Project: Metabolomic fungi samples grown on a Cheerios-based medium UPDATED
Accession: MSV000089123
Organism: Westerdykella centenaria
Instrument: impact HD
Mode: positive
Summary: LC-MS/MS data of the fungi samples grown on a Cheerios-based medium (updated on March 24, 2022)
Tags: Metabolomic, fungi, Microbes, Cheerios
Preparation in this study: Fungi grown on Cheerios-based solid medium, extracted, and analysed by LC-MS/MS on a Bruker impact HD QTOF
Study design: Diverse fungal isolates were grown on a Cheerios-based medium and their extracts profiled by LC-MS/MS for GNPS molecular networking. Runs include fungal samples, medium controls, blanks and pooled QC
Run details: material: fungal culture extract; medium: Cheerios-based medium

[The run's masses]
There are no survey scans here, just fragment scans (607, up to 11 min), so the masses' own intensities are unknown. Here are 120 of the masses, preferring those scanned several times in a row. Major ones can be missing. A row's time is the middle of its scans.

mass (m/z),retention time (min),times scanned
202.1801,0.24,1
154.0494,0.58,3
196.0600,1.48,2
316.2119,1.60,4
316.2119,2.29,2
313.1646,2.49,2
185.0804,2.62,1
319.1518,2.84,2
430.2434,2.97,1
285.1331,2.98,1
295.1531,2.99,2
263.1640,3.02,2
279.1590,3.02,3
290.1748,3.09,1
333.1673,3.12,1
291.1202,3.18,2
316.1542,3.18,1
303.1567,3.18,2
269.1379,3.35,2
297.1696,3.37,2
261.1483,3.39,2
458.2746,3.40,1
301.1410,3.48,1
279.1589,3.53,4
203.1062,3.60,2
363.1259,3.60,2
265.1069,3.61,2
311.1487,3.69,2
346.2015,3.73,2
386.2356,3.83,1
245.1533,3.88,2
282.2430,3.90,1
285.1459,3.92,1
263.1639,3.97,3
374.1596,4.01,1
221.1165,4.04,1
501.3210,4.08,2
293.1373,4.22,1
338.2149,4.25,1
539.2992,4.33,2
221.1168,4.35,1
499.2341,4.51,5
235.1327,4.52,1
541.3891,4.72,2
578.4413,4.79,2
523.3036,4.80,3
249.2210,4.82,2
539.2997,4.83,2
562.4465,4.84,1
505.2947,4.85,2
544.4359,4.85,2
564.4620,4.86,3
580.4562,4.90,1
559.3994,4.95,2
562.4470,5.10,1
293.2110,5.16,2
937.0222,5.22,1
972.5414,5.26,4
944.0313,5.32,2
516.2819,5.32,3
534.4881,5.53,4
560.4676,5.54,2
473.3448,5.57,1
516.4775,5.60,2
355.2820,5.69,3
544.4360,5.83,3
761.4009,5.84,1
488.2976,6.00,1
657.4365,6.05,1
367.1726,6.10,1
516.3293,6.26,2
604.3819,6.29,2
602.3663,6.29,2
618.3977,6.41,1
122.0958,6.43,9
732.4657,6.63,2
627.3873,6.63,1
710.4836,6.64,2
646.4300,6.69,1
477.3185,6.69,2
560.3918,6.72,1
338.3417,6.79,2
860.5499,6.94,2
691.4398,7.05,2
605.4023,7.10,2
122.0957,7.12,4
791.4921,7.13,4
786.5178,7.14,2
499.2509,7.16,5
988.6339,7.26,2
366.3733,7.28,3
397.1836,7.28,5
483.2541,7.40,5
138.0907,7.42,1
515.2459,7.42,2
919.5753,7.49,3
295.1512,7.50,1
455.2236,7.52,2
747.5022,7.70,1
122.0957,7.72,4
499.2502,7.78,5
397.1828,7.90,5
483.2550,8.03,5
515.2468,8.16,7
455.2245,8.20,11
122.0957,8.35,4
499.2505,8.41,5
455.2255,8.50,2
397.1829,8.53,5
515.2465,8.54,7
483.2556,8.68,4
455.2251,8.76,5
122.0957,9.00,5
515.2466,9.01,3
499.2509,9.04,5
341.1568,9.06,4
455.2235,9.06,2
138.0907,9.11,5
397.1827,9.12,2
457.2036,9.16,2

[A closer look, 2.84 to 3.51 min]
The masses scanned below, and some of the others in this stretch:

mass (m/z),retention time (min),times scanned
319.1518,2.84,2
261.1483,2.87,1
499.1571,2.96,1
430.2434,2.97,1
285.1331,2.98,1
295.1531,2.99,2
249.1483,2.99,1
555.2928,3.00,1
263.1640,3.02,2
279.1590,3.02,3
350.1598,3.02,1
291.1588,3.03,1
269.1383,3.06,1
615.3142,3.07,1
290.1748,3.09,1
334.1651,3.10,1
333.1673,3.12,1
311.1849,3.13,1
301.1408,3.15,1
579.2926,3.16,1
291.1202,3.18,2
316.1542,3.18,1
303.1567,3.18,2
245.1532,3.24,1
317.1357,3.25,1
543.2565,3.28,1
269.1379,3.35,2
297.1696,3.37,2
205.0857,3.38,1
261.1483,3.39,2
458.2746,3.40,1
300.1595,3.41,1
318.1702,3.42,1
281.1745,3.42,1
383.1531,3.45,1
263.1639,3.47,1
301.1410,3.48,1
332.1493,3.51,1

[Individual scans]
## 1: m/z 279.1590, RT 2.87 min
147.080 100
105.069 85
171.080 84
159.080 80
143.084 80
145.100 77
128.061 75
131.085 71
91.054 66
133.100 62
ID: C16H23O4+; most likely C16H22O4 as [M+H]+. No structure assigned.

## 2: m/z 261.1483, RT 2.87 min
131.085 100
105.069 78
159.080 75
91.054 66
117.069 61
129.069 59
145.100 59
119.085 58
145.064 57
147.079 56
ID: Ion formula C16H21O3+; adduct and structure open.

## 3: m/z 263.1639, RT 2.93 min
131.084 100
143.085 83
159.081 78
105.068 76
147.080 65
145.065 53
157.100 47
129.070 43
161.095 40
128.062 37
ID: Ion formula C16H23O3+; adduct and structure open.

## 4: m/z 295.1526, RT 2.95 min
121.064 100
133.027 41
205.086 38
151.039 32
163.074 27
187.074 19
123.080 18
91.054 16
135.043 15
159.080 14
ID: Fragment formulas: 205.086 C12H13O3+, 163.074 C10H11O2+, 151.039 C8H7O3+, 133.027 C8H5O2+, 121.064 C8H9O+, 91.054 C7H7+. Ion formula probably C16H23O5+.

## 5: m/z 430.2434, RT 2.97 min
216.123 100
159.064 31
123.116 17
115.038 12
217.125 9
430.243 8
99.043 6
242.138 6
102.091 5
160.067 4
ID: Likely COC(=O)CCC(=O)OCCN1C(C)(C)CC(OC(=O)CCC(=O)OC)CC1(C)C (C21H35NO8, [M+H]+). Likely class: Carboxylic acids and derivatives.
Chance of each structure for C21H35NO8 [M+H]+: 0.78 COC(=O)CCC(=O)OCCN1C(C)(C)CC(OC(=O)CCC(=O)OC)CC1(C)C | 0.22 something else

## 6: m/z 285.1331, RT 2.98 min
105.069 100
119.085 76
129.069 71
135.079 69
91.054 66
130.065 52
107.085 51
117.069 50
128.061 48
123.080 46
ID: C14H21O6+; most likely C14H20O6 as [M+H]+. No structure assigned.
Chance of each structure for C14H20O6 [M+H]+: 0.07 CC1C(=O)OC2OC3(C)CCC4C(O)CCC1C24OO3 | 0.04 CC1CC(O)C23OC4(O)CC12CC(=O)OOC3(C)C4C | 0.89 something else

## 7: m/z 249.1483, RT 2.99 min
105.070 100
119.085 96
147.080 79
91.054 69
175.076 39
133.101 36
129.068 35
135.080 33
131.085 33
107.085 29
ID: C15H21O3+; most likely C15H20O3 as [M+H]+. No structure assigned.

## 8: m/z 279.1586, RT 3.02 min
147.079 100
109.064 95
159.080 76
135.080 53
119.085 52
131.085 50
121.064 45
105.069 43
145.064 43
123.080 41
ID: Fragment formulas: 159.080 C11H11O+, 147.079 C10H11O+, 109.064 C7H9O+. C16H23O4+; most likely C16H22O4 as [M+H]+. No structure assigned.

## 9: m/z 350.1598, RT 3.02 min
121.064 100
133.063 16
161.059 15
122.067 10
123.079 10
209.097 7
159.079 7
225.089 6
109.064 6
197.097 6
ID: Ion formula probably C18H24NO6+.

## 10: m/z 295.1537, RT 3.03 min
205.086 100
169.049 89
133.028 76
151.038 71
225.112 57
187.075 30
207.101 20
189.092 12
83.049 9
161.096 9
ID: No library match. Ranked ion formulas (unconfirmed): C16H23O5+, score 0.71. If right, neutral C16H22O5, [M+H]+. If C16H23O5+: assigned product ions: 205.086 C12H13O3+, 169.049 C8H9O4+, 133.028 C8H5O2+.

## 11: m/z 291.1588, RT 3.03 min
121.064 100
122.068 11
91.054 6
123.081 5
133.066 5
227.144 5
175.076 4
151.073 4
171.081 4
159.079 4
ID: C17H23O4+; most likely C17H22O4 as [M+H]+. No structure assigned.

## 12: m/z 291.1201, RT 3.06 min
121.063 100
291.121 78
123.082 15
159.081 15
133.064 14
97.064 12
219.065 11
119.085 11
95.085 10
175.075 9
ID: Ion formula probably C14H20NaO5+.

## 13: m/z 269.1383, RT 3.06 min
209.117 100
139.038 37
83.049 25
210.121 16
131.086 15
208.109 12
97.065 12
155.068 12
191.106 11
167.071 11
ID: C14H21O5+; most likely C14H20O5 as [M+H]+. No structure assigned.

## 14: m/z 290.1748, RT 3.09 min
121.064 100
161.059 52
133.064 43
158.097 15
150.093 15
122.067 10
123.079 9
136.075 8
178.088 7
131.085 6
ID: Ion formula probably C17H24NO3+.

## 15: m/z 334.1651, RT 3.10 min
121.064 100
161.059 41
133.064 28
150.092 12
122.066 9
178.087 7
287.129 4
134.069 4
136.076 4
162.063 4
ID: Assigned product ions: 287.129 C17H19O4+, 178.087 C10H12NO2+, 161.059 C10H9O2+, 150.092 C9H12NO+, 133.064 C9H9O+, 121.064 C8H9O+. C18H24NO5+; most likely C18H23NO5 as [M+H]+. No structure assigned.

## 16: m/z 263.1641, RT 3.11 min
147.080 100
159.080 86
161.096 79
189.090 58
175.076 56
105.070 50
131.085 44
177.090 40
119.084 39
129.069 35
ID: Ion formula C16H23O3+; adduct and structure open.

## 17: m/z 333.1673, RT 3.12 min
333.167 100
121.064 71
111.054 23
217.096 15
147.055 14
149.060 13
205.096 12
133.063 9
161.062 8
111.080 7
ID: C17H26NaO5+; most likely C17H26O5 as [M+Na]+. No structure assigned. This ion alone may not settle the call.

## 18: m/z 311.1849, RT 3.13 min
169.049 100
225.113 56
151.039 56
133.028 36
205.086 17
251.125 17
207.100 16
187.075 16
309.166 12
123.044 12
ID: Elutes with scan 17, and together they fit one molecule, C17H26O5, as [M+Na]+ there and [M+H]+ here. That would make the ion C17H27O5+.

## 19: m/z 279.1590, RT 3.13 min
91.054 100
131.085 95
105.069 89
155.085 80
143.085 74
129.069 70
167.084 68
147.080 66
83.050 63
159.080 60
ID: Fragments: 131.085 C10H11+, 105.069 C8H9+, 91.054 C7H7+. C16H23O4+; most likely C16H22O4 as [M+H]+. No structure assigned.

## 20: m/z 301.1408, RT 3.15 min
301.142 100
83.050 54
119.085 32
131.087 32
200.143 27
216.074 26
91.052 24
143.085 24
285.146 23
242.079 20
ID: Ion formula probably C16H22NaO4+.

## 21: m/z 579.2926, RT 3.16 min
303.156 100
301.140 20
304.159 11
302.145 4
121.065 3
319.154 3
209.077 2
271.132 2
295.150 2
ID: Ion formula probably C32H44NaO8+. This ion alone may not settle the call.

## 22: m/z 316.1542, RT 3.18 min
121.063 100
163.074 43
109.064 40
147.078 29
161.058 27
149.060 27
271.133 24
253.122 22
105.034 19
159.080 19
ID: Ion formula C18H22NO4+; adduct and structure open.

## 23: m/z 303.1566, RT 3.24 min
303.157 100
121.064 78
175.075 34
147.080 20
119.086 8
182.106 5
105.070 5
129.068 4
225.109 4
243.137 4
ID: Ion formula probably C16H24NaO4+.

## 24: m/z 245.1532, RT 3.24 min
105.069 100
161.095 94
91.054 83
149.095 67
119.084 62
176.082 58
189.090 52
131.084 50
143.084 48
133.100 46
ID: Ion formula C16H21O2+; adduct and structure open.

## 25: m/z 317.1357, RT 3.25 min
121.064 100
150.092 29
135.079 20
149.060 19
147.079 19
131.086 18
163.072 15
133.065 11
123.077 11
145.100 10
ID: Ion formula probably C16H22NaO5+. This ion alone may not settle the call.

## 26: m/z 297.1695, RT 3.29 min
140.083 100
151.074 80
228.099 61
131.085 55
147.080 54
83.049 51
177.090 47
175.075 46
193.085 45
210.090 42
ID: Assigned product ions: 151.074 C9H11O2+, 147.080 C10H11O+, 131.085 C10H11+, 83.049 C5H7O+. C16H25O5+; most likely C16H24O5 as [M+H]+. No structure assigned.
Chance of each structure for C16H24O5 [M+H]+: 0.19 Pseudopestalone, CC(C)=CCC1(O)C2=C(CC(O)C1O)C(=O)CC(C)(C)O2 | 0.81 something else

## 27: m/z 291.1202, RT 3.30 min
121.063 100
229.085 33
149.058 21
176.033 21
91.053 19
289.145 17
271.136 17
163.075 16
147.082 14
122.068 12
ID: Ion formula probably C14H20NaO5+.

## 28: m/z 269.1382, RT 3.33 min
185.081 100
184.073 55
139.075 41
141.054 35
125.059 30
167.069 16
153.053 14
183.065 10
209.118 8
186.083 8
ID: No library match. Ranked ion formulas (unconfirmed): C14H21O5+, score 0.75. If C14H21O5+: peaks explained: 185.081 C9H13O4+, 141.054 C7H9O3+, 139.075 C8H11O2+, 125.059 C7H9O2+.

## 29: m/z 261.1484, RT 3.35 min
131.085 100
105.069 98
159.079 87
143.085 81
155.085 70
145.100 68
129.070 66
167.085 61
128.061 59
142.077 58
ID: Ion formula C16H21O3+; adduct and structure open.

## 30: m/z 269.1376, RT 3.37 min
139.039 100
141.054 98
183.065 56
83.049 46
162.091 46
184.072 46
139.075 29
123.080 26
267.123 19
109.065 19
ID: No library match. Ranked ion formulas (unconfirmed): C14H21O5+, score 0.63. Small ions: 109.065 C7H9O+.

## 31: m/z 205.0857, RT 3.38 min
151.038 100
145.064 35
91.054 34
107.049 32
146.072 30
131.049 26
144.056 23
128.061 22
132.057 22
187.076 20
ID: Fragments: 151.038 C8H7O3+, 145.064 C10H9O+. Ion formula C12H13O3+; adduct and structure open.

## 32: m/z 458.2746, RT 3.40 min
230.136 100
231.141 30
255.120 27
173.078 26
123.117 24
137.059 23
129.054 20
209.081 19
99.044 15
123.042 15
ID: C23H40NO8+; most likely C23H39NO8 as [M+H]+. No structure assigned. A better scan would help confirm this.
Chance of each structure for C23H39NO8 [M+H]+: 0.18 CCOC(=O)CCC(=O)OCCN1C(C)(C)CC(OC(=O)CCC(=O)OCC)CC1(C)C (in silico) | 0.82 something else

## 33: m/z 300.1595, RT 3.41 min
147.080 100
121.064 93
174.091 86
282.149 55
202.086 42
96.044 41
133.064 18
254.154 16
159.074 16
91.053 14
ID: Assigned ions: 147.080 C10H11O+, 121.064 C8H9O+. C18H22NO3+; most likely C18H21NO3 as [M+H]+. No structure assigned.

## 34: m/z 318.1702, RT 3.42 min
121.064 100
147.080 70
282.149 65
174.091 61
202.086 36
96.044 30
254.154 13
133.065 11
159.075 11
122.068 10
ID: Ion formula C18H24NO4+; adduct and structure open.

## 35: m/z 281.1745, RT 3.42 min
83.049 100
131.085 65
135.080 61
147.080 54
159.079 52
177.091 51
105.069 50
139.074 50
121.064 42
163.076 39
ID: C16H25O4+; most likely C16H24O4 as [M+H]+. No structure assigned.

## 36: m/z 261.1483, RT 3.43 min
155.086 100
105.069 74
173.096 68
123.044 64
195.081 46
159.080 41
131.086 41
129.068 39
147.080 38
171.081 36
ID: Fragment formulas: 195.081 C14H11O+, 173.096 C12H13O+, 159.080 C11H11O+, 155.086 C12H11+, 131.086 C10H11+, 105.069 C8H9+. Ion formula C16H21O3+; adduct and structure open.

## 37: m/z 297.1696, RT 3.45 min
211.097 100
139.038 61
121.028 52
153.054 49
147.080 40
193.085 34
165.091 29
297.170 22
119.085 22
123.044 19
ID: C16H25O5+; most likely C16H24O5 as [M+H]+. No structure assigned.
Chance of each structure for C16H24O5 [M+H]+: 0.06 Trichodermaketone E, CCCCCCC1OC2C3=C(CCC(O)C3=O)OC2C1O | 0.04 C=CCOCC=CC1OC(C)(C)OC1C=CC(=O)OCC | 0.90 something else

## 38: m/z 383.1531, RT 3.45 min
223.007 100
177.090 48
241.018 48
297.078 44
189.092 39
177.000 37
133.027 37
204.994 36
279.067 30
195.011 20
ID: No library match. No formula scored well.

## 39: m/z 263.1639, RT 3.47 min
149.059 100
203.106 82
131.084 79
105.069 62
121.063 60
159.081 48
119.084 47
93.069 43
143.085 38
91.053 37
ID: Peaks explained: 203.106 C13H15O2+, 159.081 C11H11O+, 149.059 C9H9O2+, 131.084 C10H11+, 121.063 C8H9O+, 105.069 C8H9+. Ion formula C16H23O3+; adduct and structure open.

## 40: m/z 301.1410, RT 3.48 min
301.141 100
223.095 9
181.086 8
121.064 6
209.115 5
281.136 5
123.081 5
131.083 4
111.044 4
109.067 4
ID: Ion formula probably C16H22NaO4+.

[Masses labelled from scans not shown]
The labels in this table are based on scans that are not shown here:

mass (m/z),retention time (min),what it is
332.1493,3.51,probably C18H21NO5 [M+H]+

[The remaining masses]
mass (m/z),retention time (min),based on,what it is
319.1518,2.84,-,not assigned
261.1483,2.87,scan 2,C16H21O3+
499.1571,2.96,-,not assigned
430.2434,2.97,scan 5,"likely COC(=O)CCC(=O)OCCN1C(C)(C)CC(OC(=O)CCC(=O)OC)CC1(C)C, C21H35NO8 [M+H]+, usually a lab contaminant"
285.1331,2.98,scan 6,probably C14H20O6 [M+H]+
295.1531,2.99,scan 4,tentatively C16H23O5+
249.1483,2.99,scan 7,probably C15H20O3 [M+H]+
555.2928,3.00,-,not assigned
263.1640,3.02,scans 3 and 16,C16H23O3+
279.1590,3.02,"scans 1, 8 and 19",probably C16H22O4 [M+H]+
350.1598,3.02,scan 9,tentatively C18H24NO6+
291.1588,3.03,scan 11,probably C17H22O4 [M+H]+
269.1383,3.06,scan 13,probably C14H20O5 [M+H]+
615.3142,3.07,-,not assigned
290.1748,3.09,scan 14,tentatively C17H24NO3+
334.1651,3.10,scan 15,probably C18H23NO5 [M+H]+
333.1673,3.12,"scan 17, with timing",probably [M+Na]+ of the molecule that gives 311.1849 (C17H26O5)
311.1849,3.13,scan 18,probably C17H26O5 [M+H]+
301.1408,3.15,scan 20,tentatively C16H22NaO4+
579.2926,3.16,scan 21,tentatively C32H44NaO8+
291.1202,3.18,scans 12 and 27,tentatively C14H20NaO5+
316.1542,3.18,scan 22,C18H22NO4+
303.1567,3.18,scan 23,tentatively C16H24NaO4+
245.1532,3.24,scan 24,C16H21O2+
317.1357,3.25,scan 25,tentatively C16H22NaO5+
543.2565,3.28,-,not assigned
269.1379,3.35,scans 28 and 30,not assigned
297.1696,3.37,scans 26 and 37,probably C16H24O5 [M+H]+
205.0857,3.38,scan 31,C12H13O3+
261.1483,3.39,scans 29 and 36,C16H21O3+
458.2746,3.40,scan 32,probably C23H39NO8 [M+H]+
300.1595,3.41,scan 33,probably C18H21NO3 [M+H]+
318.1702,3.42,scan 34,C18H24NO4+
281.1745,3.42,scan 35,probably C16H24O4 [M+H]+
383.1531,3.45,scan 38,not assigned
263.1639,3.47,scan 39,C16H23O3+
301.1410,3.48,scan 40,tentatively C16H22NaO4+

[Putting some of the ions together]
- At 3.13 min, 2 masses probably come from one molecule, C17H26O5: 311.1849 [M+H]+ and 333.1673 [M+Na]+.